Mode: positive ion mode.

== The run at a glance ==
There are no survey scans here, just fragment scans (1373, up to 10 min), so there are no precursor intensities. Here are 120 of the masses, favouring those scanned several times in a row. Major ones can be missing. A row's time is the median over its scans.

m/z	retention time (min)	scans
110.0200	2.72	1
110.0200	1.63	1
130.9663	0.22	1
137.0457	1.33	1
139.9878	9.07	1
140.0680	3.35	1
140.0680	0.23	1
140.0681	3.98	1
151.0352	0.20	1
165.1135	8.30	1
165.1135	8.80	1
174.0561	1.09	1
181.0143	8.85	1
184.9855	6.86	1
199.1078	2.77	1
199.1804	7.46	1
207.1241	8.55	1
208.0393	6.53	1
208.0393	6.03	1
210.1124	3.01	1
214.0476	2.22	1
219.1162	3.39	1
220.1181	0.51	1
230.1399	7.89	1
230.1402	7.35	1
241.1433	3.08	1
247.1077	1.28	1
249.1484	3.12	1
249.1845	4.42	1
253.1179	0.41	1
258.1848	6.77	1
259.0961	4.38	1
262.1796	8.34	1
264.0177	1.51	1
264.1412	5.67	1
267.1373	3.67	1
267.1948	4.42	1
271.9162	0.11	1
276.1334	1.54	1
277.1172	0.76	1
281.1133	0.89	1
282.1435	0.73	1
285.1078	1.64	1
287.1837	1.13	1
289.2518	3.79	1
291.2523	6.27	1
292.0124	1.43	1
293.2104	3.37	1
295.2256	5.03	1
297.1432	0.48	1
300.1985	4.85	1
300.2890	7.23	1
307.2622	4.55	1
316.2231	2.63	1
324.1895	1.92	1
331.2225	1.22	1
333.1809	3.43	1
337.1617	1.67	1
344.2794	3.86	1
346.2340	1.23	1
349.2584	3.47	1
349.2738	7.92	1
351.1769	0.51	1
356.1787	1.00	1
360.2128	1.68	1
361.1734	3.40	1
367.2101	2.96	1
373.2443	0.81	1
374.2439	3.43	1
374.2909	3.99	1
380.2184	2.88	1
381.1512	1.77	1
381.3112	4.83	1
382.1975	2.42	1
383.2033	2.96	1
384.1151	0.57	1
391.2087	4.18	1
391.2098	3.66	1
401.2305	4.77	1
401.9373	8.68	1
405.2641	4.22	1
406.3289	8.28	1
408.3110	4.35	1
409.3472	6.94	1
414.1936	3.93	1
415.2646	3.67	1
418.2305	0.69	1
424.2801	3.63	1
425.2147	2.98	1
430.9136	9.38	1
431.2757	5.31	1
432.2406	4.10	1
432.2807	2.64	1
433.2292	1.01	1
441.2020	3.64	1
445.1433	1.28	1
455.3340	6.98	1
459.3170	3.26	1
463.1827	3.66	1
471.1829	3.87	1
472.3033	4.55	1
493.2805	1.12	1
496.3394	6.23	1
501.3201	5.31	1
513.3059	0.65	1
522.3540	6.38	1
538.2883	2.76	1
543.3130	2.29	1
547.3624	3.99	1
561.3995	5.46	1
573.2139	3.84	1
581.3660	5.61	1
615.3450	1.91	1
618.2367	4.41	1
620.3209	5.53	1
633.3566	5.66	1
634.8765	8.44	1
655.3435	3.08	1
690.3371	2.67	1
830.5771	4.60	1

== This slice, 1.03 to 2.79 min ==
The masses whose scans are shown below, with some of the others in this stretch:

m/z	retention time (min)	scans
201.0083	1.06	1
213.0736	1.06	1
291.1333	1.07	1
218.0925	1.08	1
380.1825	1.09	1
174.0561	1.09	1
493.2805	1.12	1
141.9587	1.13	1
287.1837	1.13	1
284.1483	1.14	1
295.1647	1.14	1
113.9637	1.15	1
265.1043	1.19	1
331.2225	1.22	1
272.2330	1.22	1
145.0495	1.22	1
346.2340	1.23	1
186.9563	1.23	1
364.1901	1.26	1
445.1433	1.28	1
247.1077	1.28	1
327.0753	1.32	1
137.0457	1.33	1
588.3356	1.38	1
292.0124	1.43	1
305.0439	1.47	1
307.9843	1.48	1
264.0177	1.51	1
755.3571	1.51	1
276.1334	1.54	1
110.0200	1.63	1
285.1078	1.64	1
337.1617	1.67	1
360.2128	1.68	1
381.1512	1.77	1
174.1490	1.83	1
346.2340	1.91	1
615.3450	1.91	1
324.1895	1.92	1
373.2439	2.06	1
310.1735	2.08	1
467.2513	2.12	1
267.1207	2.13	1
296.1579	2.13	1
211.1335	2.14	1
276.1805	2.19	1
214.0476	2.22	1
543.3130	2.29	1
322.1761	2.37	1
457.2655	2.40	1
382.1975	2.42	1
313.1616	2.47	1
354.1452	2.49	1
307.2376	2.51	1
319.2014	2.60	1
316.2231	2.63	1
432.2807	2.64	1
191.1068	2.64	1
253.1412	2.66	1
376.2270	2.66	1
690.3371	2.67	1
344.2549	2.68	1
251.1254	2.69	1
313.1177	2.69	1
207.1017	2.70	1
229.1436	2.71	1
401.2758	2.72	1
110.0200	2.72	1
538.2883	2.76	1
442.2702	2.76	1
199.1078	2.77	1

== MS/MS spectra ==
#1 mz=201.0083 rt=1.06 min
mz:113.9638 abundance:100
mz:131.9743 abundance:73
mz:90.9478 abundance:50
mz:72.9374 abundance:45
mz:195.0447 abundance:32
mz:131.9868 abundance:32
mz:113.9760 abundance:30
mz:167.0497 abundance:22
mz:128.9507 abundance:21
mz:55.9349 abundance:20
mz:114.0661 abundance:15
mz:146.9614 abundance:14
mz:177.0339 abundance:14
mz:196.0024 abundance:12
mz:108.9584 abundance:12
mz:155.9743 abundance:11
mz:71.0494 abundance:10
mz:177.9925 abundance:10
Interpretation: Reads as inorganic or metal-containing ion. (p = 0.80)

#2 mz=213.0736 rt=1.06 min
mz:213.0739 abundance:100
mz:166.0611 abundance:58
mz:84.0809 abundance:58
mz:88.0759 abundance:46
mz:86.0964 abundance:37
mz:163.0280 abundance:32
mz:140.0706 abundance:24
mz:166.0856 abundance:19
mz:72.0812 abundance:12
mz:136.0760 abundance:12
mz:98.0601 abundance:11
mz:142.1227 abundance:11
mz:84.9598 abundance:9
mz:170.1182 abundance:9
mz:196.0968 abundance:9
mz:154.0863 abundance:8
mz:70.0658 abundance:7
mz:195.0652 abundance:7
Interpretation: By mass alone: 140.0706 C7H10NO2+, 136.0760 C8H10NO+, 70.0658 C4H8N+. Often a marker: 136.0760 (tyrosine immonium); isomers are possible. Formula: undetermined. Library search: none.

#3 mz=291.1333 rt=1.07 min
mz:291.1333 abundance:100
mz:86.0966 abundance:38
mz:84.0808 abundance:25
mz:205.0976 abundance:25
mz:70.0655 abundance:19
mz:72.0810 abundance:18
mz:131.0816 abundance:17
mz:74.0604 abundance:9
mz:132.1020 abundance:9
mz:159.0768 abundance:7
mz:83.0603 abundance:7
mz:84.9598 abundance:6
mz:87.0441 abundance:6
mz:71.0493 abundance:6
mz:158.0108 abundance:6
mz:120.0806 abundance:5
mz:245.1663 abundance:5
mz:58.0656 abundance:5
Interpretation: Ion formula probably C15H19N2O4+. (p = 0.74).
Assigned peaks: 58.0656 = C3H8N+; 70.0655 = C4H8N+; 71.0493 = C4H7O+; 72.0810 = C4H10N+; 74.0604 = C3H8NO+; 83.0603 = C4H7N2+; 84.0808 = C5H10N+; 86.0966 = C5H12N+; 87.0441 = C4H7O2+; 120.0806 = C8H10N+ (loss of C7H9NO4); 131.0816 = C5H11N2O2+ (loss of C10H8O2); 132.1020 = C6H14NO2+ (loss of C9H5NO2); 159.0768 = C6H11N2O3+ (loss of C9H8O); 205.0976 = C11H13N2O2+ (loss of C4H6O2); 291.1333 = C15H19N2O4+ precursor

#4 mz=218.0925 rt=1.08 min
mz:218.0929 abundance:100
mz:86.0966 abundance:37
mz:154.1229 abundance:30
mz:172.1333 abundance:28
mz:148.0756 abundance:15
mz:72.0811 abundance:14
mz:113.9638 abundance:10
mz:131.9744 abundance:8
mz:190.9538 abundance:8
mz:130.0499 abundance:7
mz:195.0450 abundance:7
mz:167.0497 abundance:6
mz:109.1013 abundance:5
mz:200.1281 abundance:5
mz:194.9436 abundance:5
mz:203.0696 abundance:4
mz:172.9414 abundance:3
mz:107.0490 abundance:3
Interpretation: Ion formula probably C11H12N3O2+. The call may need more than this one scan.

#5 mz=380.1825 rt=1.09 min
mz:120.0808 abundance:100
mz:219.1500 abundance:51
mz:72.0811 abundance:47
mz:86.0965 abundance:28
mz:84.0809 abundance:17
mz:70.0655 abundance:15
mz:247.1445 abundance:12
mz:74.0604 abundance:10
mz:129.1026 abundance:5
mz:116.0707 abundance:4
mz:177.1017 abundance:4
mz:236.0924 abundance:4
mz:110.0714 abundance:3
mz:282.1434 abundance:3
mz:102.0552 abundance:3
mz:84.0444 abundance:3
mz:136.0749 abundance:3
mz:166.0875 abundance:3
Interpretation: Tentatively Val-Phe-Asp, CC(C)C(N)C(=O)NC(Cc1ccccc1)C(=O)NC(CC(=O)O)C(=O)O or a related isomer (C18H25N3O6, [M+H]+). (p = 0.69).
Assigned peaks: 70.0655 = C4H8N+; 72.0811 = C4H10N+; 74.0604 = C3H8NO+; 84.0809 = C5H10N+; 86.0965 = C5H12N+; 116.0707 = C5H10NO2+; 120.0808 = C8H10N+; 129.1026 = C6H13N2O+; 219.1500 = C13H19N2O+ (loss of C5H7NO5); 247.1445 = C14H19N2O2+ (loss of C4H7NO4)

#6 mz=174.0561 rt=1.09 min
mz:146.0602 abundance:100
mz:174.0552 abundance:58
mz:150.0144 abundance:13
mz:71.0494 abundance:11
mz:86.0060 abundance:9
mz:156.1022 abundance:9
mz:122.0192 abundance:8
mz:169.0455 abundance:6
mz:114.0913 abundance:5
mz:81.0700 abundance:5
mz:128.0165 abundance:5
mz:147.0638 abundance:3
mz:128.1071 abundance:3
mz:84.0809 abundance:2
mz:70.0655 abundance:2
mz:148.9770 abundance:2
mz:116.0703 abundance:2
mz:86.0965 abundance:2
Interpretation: Formula: undetermined. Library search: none.

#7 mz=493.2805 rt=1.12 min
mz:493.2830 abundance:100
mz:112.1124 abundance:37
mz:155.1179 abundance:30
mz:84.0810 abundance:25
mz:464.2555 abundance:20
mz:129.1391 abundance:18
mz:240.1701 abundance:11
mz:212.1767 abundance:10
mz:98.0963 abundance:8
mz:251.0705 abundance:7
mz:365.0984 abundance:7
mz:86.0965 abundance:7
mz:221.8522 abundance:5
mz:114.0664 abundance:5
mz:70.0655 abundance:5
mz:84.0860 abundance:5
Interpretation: Tentatively O=C1C2c3cc(ccc3OC2c2ccc(O)cc2)C2CC(O)=NCCCN1CCCCNCCCN2 or a related isomer (C28H36N4O4, [M+H]+). (p = 0.52). Likely class: 2-arylbenzofuran flavonoids.
Assigned peaks: 70.0655 = C4H8N+; 84.0810 = C5H10N+; 86.0965 = C5H12N+; 98.0963 = C6H12N+; 112.1124 = C7H14N+; 114.0664 = C4H8N3O+; 129.1391 = C7H17N2+; 155.1179 = C8H15N2O+; 212.1767 = C11H22N3O+; 240.1701 = C12H22N3O2+; 251.0705 = C16H11O3+; 464.2555 = C27H34N3O4+ (loss of CH3N); 493.2830 = C28H37N4O4+ precursor
Ranked candidates for C28H36N4O4 [M+H]+: O=C1C2c3cc(ccc3OC2c2ccc(O)cc2)C2CC(O)=NCCCN1CCCCNCCCN2, p=0.36; O=C1CC2NCCCNCCCCN(CCCN1)C(=O)C1c3c(cccc32)OC1c1ccc(O)cc1, p=0.12; O=C1CC2NCCCNCCCCN(CCCN1)C(=O)C=Cc1ccc(O)c(c1)Oc1ccc2cc1, p=0.09; O=C1CC2NCCCCNCCCN(CCCN1)C(=O)C1c3cc2ccc3OC1c1ccc(O)cc1, p=0.06; other, p=0.37

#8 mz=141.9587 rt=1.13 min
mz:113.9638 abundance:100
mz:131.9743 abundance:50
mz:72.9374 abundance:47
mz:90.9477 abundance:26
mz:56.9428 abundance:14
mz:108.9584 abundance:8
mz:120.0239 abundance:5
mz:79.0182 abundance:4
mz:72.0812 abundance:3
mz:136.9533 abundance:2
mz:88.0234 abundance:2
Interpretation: Reads as inorganic or metal-containing ion. (p = 0.80)

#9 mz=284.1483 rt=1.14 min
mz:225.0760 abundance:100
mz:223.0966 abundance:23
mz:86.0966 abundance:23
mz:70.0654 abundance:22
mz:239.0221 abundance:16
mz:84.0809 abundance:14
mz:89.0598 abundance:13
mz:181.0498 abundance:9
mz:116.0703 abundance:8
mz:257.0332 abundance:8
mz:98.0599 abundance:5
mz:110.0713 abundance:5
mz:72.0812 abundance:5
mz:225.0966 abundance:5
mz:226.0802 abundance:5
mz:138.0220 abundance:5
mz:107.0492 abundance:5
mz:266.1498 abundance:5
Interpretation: C14H22NO5+; most likely C14H22NO5 as [M]+. No structure assigned. (p = 0.91).
Assigned peaks: 70.0654 = C4H8N+; 72.0812 = C4H10N+; 84.0809 = C5H10N+; 86.0966 = C5H12N+ (loss of C9H10O5); 89.0598 = C4H9O2+ (loss of C10H13NO3); 98.0599 = C5H8NO+ (loss of C9H14O4); 107.0492 = C7H7O+ (loss of C7H15NO4); 116.0703 = C5H10NO2+ (loss of C9H12O3); 181.0498 = C9H9O4+ (loss of C5H13NO); 223.0966 = C12H15O4+ (loss of C2H7NO); 225.0760 = C11H13O5+ (loss of C3H9N)
Ranked candidates for C14H22NO5 [M]+: COc1cc(C(=O)OCC[N+](C)(C)C)cc(OC)c1O (in silico), p=0.21; other, p=0.79

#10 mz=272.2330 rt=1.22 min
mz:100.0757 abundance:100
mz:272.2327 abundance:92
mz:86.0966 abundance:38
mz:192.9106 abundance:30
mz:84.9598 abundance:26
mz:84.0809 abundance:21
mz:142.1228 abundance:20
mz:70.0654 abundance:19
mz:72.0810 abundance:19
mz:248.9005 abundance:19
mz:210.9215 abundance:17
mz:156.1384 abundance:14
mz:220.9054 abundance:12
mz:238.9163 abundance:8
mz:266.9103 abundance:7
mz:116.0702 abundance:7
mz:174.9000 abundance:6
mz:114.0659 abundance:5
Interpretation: Composition C14H30N3O2+; not identified further. (p = 0.93).
Assigned peaks: 70.0654 = C4H8N+; 72.0810 = C4H10N+; 84.0809 = C5H10N+ (loss of C9H20N2O2); 86.0966 = C5H12N+ (loss of C9H18N2O2); 100.0757 = C5H10NO+ (loss of C9H20N2O); 114.0659 = C4H8N3O+ (loss of C10H22O); 116.0702 = C5H10NO2+ (loss of C9H20N2); 142.1228 = C8H16NO+ (loss of C6H14N2O); 156.1384 = C9H18NO+ (loss of C5H12N2O); 272.2327 = C14H30N3O2+ precursor

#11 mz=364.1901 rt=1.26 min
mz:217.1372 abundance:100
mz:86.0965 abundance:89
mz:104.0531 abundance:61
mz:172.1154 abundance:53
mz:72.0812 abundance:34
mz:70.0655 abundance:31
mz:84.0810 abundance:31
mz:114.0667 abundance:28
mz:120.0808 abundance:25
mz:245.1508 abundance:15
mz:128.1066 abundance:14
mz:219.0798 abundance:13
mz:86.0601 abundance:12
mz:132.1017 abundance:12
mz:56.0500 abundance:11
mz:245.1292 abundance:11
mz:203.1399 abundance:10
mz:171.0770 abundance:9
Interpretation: Ion formula probably C15H30N3O5S+. (p = 0.58).
Assigned peaks: 56.0500 = C3H6N+; 70.0655 = C4H8N+; 72.0812 = C4H10N+; 84.0810 = C5H10N+; 86.0601 = C4H8NO+; 86.0965 = C5H12N+; 104.0531 = C4H10NS+; 114.0667 = C4H8N3O+; 120.0808 = C8H10N+; 128.1066 = C7H14NO+; 132.1017 = C6H14NO2+; 171.0770 = C7H11N2O3+ (loss of C8H19NO2S); 172.1154 = C9H18NS+ (loss of C6H12N2O5); 203.1399 = C9H19N2O3+ (loss of C6H11NO2S); 217.1372 = C10H21N2OS+ (loss of C5H9NO4); 219.0798 = C8H15N2O3S+ (loss of C7H15NO2); 245.1292 = C14H17N2O2+; 245.1508 = C11H21N2O4+ (loss of C4H9NOS)
Ranked candidates for C15H29N3O5S [M+H]+: Met-Thr-Leu, CSCCC(N)C(=O)NC(C(=O)NC(CC(C)C)C(=O)O)C(C)O, p=0.07; Leu-Met-Thr, CSCCC(NC(=O)C(N)CC(C)C)C(=O)NC(C(=O)O)C(C)O, p=0.06; Met-Leu-Thr, CSCCC(N)C(=O)NC(CC(C)C)C(=O)NC(C(=O)O)C(C)O, p=0.05; other, p=0.82

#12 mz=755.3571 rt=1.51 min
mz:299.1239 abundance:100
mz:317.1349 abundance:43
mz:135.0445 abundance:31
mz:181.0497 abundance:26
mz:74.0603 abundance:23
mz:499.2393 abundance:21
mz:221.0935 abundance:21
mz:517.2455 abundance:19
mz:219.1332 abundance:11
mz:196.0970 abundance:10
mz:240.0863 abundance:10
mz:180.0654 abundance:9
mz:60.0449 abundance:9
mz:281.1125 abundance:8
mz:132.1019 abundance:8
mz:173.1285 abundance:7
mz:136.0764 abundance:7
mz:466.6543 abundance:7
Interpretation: By mass alone: 136.0764 C8H10NO+, 132.1019 C6H14NO2+, 74.0603 C3H8NO+, 60.0449 C2H6NO+. Formula: undetermined. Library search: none.

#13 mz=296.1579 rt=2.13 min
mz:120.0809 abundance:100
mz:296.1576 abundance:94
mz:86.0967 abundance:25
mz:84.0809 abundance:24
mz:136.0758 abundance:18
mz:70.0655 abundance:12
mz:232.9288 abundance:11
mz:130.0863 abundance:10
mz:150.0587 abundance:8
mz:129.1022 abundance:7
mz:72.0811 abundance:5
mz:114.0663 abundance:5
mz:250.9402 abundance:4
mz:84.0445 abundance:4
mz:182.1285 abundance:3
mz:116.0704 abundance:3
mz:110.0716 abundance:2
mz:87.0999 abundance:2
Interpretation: C12H23N3NaO4+; most likely C12H23N3O4 as [M+Na]+. No structure assigned. (p = 0.92). Likely class: Carboxylic acids and derivatives. This ion alone may not settle the call.
Assigned peaks: 70.0655 = C4H8N+; 72.0811 = C4H10N+; 84.0809 = C5H10N+; 86.0967 = C5H12N+; 114.0663 = C4H8N3O+ (loss of C8H15NaO3); 120.0809 = C8H10N+; 129.1022 = C6H13N2O+ (loss of C6H10NNaO3); 130.0863 = C6H12NO2+ (loss of C6H11N2NaO2); 136.0758 = C8H10NO+; 296.1576 = C12H23N3NaO4+ precursor

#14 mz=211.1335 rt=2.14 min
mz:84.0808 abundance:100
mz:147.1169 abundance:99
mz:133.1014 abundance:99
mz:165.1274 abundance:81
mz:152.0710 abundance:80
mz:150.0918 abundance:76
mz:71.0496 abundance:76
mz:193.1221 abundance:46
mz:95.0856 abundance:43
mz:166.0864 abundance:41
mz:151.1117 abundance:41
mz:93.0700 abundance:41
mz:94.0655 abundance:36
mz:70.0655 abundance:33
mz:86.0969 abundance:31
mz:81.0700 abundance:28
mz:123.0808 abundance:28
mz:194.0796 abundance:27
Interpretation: Neutral losses: H2O to 193.1221, CH2O2 to 165.1274, C2H4O2 to 151.1117, CH2O2 + H2O to 147.1169. By mass alone: 165.1274 C11H17O+, 152.0710 C8H10NO2+, 150.0918 C9H12NO+, 147.1169 C11H15+, 133.1014 C10H13+, 123.0808 C8H11O+, 95.0856 C7H11+, 93.0700 C7H9+, 86.0969 C5H12N+, 81.0700 C6H9+, 71.0496 C4H7O+. Often a marker: 86.0969 (leucine or isoleucine immonium); isomers are possible. Formula: undetermined. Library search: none.

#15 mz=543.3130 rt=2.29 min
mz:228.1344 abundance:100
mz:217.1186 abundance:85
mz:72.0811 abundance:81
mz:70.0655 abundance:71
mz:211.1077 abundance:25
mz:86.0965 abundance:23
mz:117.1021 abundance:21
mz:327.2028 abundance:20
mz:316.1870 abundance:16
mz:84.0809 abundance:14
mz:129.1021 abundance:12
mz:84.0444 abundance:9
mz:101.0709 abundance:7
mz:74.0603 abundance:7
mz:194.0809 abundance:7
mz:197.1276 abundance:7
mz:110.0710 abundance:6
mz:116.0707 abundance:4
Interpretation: C24H43N6O8+; most likely C24H42N6O8 as [M+H]+. No structure assigned. (p = 0.99). Likely class: Carboxylic acids and derivatives.
Assigned peaks: 70.0655 = C4H8N+; 72.0811 = C4H10N+; 74.0603 = C3H8NO+; 84.0444 = C4H6NO+; 84.0809 = C5H10N+; 86.0965 = C5H12N+; 101.0709 = C4H9N2O+; 110.0710 = C5H8N3+; 116.0707 = C5H10NO2+; 117.1021 = C5H13N2O+; 129.1021 = C6H13N2O+; 194.0809 = C10H12NO3+; 211.1077 = C10H15N2O3+; 217.1186 = C9H17N2O4+; 228.1344 = C10H18N3O3+; 316.1870 = C14H26N3O5+
Ranked candidates for C24H42N6O8 [M+H]+: CC(C)C(N)C(=O)NC(CCC(N)=O)C(=O)NC(C(=O)N1CCCC1C(=O)NC(C(=O)O)C(C)O)C(C)C (in silico), p=0.10; other, p=0.90

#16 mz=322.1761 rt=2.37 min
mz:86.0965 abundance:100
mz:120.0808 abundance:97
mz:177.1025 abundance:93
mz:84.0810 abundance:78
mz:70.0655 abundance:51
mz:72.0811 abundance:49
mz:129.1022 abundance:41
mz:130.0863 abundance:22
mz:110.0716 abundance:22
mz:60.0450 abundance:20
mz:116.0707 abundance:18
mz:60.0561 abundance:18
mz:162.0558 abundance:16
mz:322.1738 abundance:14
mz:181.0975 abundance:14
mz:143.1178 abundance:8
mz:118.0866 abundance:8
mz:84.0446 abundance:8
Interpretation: C16H24N3O4+; most likely C16H23N3O4 as [M+H]+. No structure assigned. (p = 0.94).
Assigned peaks: 60.0450 = C2H6NO+; 70.0655 = C4H8N+; 72.0811 = C4H10N+; 84.0446 = C4H6NO+; 84.0810 = C5H10N+; 86.0965 = C5H12N+; 110.0716 = C5H8N3+; 116.0707 = C5H10NO2+; 118.0866 = C5H12NO2+; 120.0808 = C8H10N+; 129.1022 = C6H13N2O+ (loss of C10H11NO3); 130.0863 = C6H12NO2+ (loss of C10H12N2O2); 143.1178 = C7H15N2O+ (loss of C9H9NO3); 162.0558 = C9H8NO2+ (loss of C7H16N2O2); 177.1025 = C10H13N2O+ (loss of C6H11NO3); 181.0975 = C9H13N2O2+ (loss of C7H11NO2); 322.1738 = C16H24N3O4+ precursor

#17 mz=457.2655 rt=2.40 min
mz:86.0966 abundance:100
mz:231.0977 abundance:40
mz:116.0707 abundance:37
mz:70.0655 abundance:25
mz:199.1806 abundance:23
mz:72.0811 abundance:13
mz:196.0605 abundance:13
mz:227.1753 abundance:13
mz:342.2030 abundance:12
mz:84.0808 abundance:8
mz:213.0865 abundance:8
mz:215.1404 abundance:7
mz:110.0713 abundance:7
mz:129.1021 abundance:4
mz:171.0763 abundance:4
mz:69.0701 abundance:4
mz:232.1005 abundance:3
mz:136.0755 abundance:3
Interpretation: C21H37N4O7+; most likely C21H36N4O7 as [M+H]+. No structure assigned. (p = 0.99).
Assigned peaks: 70.0655 = C4H8N+; 72.0811 = C4H10N+; 84.0808 = C5H10N+; 86.0966 = C5H12N+; 110.0713 = C5H8N3+; 116.0707 = C5H10NO2+; 129.1021 = C6H13N2O+; 171.0763 = C7H11N2O3+; 196.0605 = C9H10NO4+; 199.1806 = C11H23N2O+; 213.0865 = C9H13N2O4+; 227.1753 = C12H23N2O2+; 231.0977 = C9H15N2O5+; 342.2030 = C16H28N3O5+ (loss of C5H9NO2)

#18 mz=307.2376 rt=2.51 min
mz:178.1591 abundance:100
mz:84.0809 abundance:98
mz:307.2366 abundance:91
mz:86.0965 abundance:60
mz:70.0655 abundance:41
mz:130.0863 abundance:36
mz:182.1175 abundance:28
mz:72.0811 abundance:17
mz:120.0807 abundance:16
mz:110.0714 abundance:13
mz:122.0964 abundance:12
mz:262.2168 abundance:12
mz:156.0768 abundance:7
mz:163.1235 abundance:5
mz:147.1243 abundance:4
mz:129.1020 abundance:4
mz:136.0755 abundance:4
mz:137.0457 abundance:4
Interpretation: Composition C18H31N2O2+; not identified further. (p = 0.98). Likely class: Carboxylic acids and derivatives.
Assigned peaks: 70.0655 = C4H8N+; 72.0811 = C4H10N+; 84.0809 = C5H10N+; 86.0965 = C5H12N+; 120.0807 = C8H10N+ (loss of C10H21NO2); 122.0964 = C8H12N+ (loss of C10H19NO2); 129.1020 = C6H13N2O+ (loss of C12H18O); 130.0863 = C6H12NO2+ (loss of C12H19N); 163.1235 = C10H15N2+ (loss of C8H16O2); 178.1591 = C12H20N+ (loss of C6H11NO2); 182.1175 = C10H16NO2+ (loss of C8H15N); 262.2168 = C17H28NO+ (loss of CH3NO); 307.2366 = C18H31N2O2+ precursor

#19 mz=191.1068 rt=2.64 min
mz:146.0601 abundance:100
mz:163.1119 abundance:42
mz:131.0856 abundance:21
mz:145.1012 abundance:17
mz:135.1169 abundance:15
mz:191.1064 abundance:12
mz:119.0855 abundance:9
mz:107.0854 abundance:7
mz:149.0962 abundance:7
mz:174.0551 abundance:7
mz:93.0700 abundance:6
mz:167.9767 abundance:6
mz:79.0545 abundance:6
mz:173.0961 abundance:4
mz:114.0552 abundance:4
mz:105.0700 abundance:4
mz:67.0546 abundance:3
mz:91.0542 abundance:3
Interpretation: Composition C12H15O2+; not identified further.

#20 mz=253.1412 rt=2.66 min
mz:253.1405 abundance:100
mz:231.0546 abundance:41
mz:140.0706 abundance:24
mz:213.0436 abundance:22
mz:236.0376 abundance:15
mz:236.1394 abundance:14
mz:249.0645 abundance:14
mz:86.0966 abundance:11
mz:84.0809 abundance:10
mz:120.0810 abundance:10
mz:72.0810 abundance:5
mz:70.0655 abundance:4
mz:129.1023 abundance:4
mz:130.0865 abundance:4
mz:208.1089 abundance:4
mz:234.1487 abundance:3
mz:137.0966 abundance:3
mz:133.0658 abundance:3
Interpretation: By mass alone: 130.0865 C6H12NO2+, 129.1023 C6H13N2O+, 120.0810 C8H10N+, 86.0966 C5H12N+, 84.0809 C5H10N+, 72.0810 C4H10N+, 70.0655 C4H8N+. Often a marker: 120.0810 (phenylalanine immonium), 86.0966 (leucine or isoleucine immonium), 84.0809 (lysine or pipecolate immonium); isomers are possible. Formula: undetermined. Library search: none.

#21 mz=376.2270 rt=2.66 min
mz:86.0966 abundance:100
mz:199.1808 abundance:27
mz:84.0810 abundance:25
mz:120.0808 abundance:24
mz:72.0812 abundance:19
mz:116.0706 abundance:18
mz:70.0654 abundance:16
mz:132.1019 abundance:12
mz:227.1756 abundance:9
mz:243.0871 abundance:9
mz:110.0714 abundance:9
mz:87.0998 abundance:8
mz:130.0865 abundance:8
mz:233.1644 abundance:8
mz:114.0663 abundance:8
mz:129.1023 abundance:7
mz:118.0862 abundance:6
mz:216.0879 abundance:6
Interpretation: Tentatively Leu-Ile-Met, CCC(C)C(NC(=O)C(N)CC(C)C)C(=O)NC(CCSC)C(=O)O or a related isomer (C17H33N3O4S, [M+H]+). (p = 0.52).
Assigned peaks: 70.0654 = C4H8N+; 72.0812 = C4H10N+; 84.0810 = C5H10N+; 86.0966 = C5H12N+; 110.0714 = C5H8N3+; 114.0663 = C4H8N3O+; 116.0706 = C5H10NO2+; 118.0862 = C5H12NO2+; 120.0808 = C8H10N+; 129.1023 = C6H13N2O+; 130.0865 = C6H12NO2+; 132.1019 = C6H14NO2+; 199.1808 = C11H23N2O+ (loss of C6H11NO3S); 227.1756 = C12H23N2O2+ (loss of C5H11NO2S); 233.1644 = C14H21N2O+

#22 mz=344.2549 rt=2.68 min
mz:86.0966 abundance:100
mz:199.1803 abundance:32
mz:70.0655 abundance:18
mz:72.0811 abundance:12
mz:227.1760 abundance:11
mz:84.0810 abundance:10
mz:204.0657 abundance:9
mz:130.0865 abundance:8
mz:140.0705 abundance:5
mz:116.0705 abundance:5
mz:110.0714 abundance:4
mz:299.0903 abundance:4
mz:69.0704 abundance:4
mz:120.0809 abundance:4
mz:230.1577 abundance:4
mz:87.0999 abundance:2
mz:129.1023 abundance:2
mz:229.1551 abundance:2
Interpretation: C17H34N3O4+; most likely C17H33N3O4 as [M+H]+. No structure assigned. (p = 0.94).
Assigned peaks: 70.0655 = C4H8N+; 72.0811 = C4H10N+; 84.0810 = C5H10N+; 86.0966 = C5H12N+; 110.0714 = C5H8N3+; 116.0705 = C5H10NO2+; 130.0865 = C6H12NO2+; 140.0705 = C7H10NO2+; 199.1803 = C11H23N2O+ (loss of C6H11NO3); 227.1760 = C12H23N2O2+ (loss of C5H11NO2)
Ranked candidates for C17H33N3O4 [M+H]+: Ile-Ile-Val, CCC(C)C(N)C(=O)NC(C(=O)NC(C(=O)O)C(C)C)C(C)CC, p=0.18; Leu-Ile-Val, CCC(C)C(NC(=O)C(N)CC(C)C)C(=O)NC(C(=O)O)C(C)C, p=0.07; Ile-Leu-Val, CCC(C)C(N)C(=O)NC(CC(C)C)C(=O)NC(C(=O)O)C(C)C, p=0.07; Leu-Leu-Val, CC(C)CC(N)C(=O)NC(CC(C)C)C(=O)NC(C(=O)O)C(C)C, p=0.05; other, p=0.63

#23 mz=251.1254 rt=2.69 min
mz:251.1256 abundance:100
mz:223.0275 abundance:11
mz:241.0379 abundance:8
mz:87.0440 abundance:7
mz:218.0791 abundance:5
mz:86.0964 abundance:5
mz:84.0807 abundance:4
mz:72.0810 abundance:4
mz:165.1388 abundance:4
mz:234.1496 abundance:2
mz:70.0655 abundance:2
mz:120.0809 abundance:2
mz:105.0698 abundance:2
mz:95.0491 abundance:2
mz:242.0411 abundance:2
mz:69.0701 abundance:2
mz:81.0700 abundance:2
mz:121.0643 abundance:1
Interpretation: By mass alone: 120.0809 C8H10N+, 95.0491 C6H7O+, 87.0440 C4H7O2+, 86.0964 C5H12N+, 84.0807 C5H10N+, 81.0700 C6H9+, 72.0810 C4H10N+, 70.0655 C4H8N+, 69.0701 C5H9+. Often a marker: 120.0809 (phenylalanine immonium), 86.0964 (leucine or isoleucine immonium), 84.0807 (lysine or pipecolate immonium); isomers are possible. Formula: undetermined. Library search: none.

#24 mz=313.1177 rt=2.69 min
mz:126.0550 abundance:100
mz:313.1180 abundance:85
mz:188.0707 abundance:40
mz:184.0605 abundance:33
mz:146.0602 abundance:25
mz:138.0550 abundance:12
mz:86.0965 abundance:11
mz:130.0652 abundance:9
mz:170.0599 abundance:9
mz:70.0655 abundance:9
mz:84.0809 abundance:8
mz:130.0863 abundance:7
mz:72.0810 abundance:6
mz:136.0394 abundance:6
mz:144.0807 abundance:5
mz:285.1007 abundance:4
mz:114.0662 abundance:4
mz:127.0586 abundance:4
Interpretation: Tentatively Calipyridone C, Cc1cc(O)cc(=O)n1C(Cc1c[nH]c2ccccc12)C(=O)O (C17H16N2O4, [M+H]+). (p = 0.51).
Assigned peaks: 70.0655 = C4H8N+; 72.0810 = C4H10N+; 84.0809 = C5H10N+; 126.0550 = C6H8NO2+ (loss of C11H9NO2); 130.0652 = C9H8N+ (loss of C8H9NO4); 136.0394 = C7H6NO2+ (loss of C10H11NO2); 138.0550 = C7H8NO2+ (loss of C10H9NO2); 144.0807 = C10H10N+ (loss of C7H7NO4); 146.0602 = C9H8NO+ (loss of C8H9NO3); 170.0599 = C11H8NO+ (loss of C6H9NO3); 184.0605 = C8H10NO4+ (loss of C9H7N); 188.0707 = C11H10NO2+ (loss of C6H7NO2); 313.1180 = C17H17N2O4+ precursor
Ranked candidates for C17H16N2O4 [M+H]+: Calipyridone C, Cc1cc(O)cc(=O)n1C(Cc1c[nH]c2ccccc12)C(=O)O, p=0.51; 2-(2,6-dihydroxyanilino)-3-(1H-indol-3-yl)propanoic acid, O=C(O)C(Cc1c[nH]c2ccccc12)Nc1c(O)cccc1O, p=0.03; other, p=0.46

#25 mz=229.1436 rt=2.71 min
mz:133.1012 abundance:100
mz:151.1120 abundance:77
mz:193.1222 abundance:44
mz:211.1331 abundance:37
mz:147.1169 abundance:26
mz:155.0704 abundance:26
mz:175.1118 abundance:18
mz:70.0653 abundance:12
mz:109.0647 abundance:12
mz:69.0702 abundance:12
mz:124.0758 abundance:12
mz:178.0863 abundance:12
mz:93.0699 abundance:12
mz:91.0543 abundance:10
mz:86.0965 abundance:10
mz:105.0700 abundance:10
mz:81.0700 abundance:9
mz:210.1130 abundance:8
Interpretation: Neutral losses: H2O to 211.1331, 2 H2O to 193.1222, 3 H2O to 175.1118. By mass alone: 155.0704 C8H11O3+, 151.1120 C10H15O+, 109.0647 C7H9O+, 93.0699 C7H9+, 86.0965 C5H12N+, 81.0700 C6H9+, 70.0653 C4H8N+, 69.0702 C5H9+. Formula: undetermined. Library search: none.

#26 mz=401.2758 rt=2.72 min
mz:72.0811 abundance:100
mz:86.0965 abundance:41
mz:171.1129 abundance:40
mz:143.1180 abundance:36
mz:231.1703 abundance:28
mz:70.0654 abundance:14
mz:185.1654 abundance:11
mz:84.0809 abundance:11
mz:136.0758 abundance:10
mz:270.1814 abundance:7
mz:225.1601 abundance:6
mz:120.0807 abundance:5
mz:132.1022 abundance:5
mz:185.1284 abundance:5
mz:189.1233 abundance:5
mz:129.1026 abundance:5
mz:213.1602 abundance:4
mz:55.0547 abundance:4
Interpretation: Tentatively CCC(C)C(NC(=O)C(NC(=O)C(C)NC(=O)C(N)C(C)C)C(C)C)C(=O)O or a related isomer (C19H36N4O5, [M+H]+). (p = 0.51).
Assigned peaks: 55.0547 = C4H7+; 70.0654 = C4H8N+; 72.0811 = C4H10N+; 84.0809 = C5H10N+; 86.0965 = C5H12N+; 120.0807 = C8H10N+; 129.1026 = C6H13N2O+; 132.1022 = C6H14NO2+; 136.0758 = C8H10NO+; 143.1180 = C7H15N2O+; 171.1129 = C8H15N2O2+; 185.1284 = C9H17N2O2+; 185.1654 = C10H21N2O+; 189.1233 = C8H17N2O3+; 213.1602 = C11H21N2O2+ (loss of C8H16N2O3); 225.1601 = C12H21N2O2+ (loss of C7H16N2O3); 231.1703 = C11H23N2O3+ (loss of C8H14N2O2); 270.1814 = C13H24N3O3+ (loss of C6H13NO2)

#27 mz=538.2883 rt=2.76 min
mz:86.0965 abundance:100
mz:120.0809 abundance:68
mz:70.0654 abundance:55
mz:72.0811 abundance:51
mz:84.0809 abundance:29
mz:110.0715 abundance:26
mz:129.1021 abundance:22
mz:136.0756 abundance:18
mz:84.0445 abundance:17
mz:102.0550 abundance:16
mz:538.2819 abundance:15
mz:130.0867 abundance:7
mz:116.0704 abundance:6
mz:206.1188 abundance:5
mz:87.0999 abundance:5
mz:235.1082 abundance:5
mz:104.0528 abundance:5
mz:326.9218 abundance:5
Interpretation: By mass alone: 136.0756 C8H10NO+, 130.0867 C6H12NO2+, 120.0809 C8H10N+, 116.0704 C5H10NO2+, 102.0550 C4H8NO2+, 86.0965 C5H12N+, 84.0809 C5H10N+, 84.0445 C4H6NO+, 72.0811 C4H10N+, 70.0654 C4H8N+. Often a marker: 136.0756 (tyrosine immonium), 120.0809 (phenylalanine immonium), 86.0965 (leucine or isoleucine immonium); isomers are possible. Formula: undetermined. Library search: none.

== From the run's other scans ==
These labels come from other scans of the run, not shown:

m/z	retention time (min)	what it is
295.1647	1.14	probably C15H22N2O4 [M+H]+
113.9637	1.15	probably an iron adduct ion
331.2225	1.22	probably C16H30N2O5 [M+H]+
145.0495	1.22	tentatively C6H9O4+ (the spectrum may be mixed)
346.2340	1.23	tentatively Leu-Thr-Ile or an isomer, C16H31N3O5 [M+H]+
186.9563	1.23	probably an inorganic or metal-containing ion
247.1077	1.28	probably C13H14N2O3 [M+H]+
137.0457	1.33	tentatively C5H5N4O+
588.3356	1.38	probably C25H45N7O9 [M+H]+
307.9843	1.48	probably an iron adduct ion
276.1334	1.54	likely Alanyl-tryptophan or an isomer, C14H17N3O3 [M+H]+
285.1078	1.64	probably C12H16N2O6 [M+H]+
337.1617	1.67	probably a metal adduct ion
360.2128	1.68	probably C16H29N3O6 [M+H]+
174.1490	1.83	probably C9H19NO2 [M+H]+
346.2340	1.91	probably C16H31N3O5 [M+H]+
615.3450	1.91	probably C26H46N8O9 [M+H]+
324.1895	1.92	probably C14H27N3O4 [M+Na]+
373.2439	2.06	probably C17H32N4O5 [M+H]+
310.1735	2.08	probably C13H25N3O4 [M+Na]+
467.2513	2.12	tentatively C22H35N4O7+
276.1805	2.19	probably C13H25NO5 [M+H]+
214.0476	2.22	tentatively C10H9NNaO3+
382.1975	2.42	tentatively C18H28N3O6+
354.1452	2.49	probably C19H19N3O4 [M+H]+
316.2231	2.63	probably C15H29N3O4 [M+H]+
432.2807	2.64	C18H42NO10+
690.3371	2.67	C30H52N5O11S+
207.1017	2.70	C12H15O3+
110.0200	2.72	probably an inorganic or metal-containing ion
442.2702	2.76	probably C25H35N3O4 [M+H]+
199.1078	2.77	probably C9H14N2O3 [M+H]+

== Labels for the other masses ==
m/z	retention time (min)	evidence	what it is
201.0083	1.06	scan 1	probably an inorganic or metal-containing ion
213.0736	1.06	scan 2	unknown
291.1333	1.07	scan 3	tentatively C15H19N2O4+
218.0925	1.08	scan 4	tentatively C11H12N3O2+
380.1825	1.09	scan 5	tentatively Val-Phe-Asp or an isomer, C18H25N3O6 [M+H]+
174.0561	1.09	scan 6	unknown
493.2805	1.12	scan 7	tentatively O=C1C2c3cc(ccc3OC2c2ccc(O)cc2)C2CC(O)=NCCCN1CCCCNCCCN2 or an isomer, C28H36N4O4 [M+H]+
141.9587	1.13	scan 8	probably an inorganic or metal-containing ion
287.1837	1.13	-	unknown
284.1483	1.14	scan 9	probably C14H22NO5 [M]+
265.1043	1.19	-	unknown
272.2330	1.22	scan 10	C14H30N3O2+
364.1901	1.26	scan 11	tentatively C15H30N3O5S+
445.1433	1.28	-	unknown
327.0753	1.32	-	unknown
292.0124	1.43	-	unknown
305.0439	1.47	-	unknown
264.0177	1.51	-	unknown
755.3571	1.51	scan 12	unknown
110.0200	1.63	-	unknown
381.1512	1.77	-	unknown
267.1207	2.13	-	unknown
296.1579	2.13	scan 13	probably C12H23N3O4 [M+Na]+
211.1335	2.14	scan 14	unknown
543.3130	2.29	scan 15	probably C24H42N6O8 [M+H]+
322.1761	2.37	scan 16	probably C16H23N3O4 [M+H]+
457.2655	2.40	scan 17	probably C21H36N4O7 [M+H]+
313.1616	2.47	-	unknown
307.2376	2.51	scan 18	C18H31N2O2+
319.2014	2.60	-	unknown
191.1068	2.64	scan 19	probably C12H15O2+
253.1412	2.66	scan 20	unknown
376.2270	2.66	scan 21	tentatively Leu-Ile-Met or an isomer, C17H33N3O4S [M+H]+
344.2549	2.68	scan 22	probably C17H33N3O4 [M+H]+
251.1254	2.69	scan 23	unknown
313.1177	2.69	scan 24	tentatively Calipyridone C, C17H16N2O4 [M+H]+
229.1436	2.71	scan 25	unknown
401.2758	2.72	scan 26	tentatively CCC(C)C(NC(=O)C(NC(=O)C(C)NC(=O)C(N)C(C)C)C(C)C)C(=O)O or an isomer, C19H36N4O5 [M+H]+
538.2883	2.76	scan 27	unknown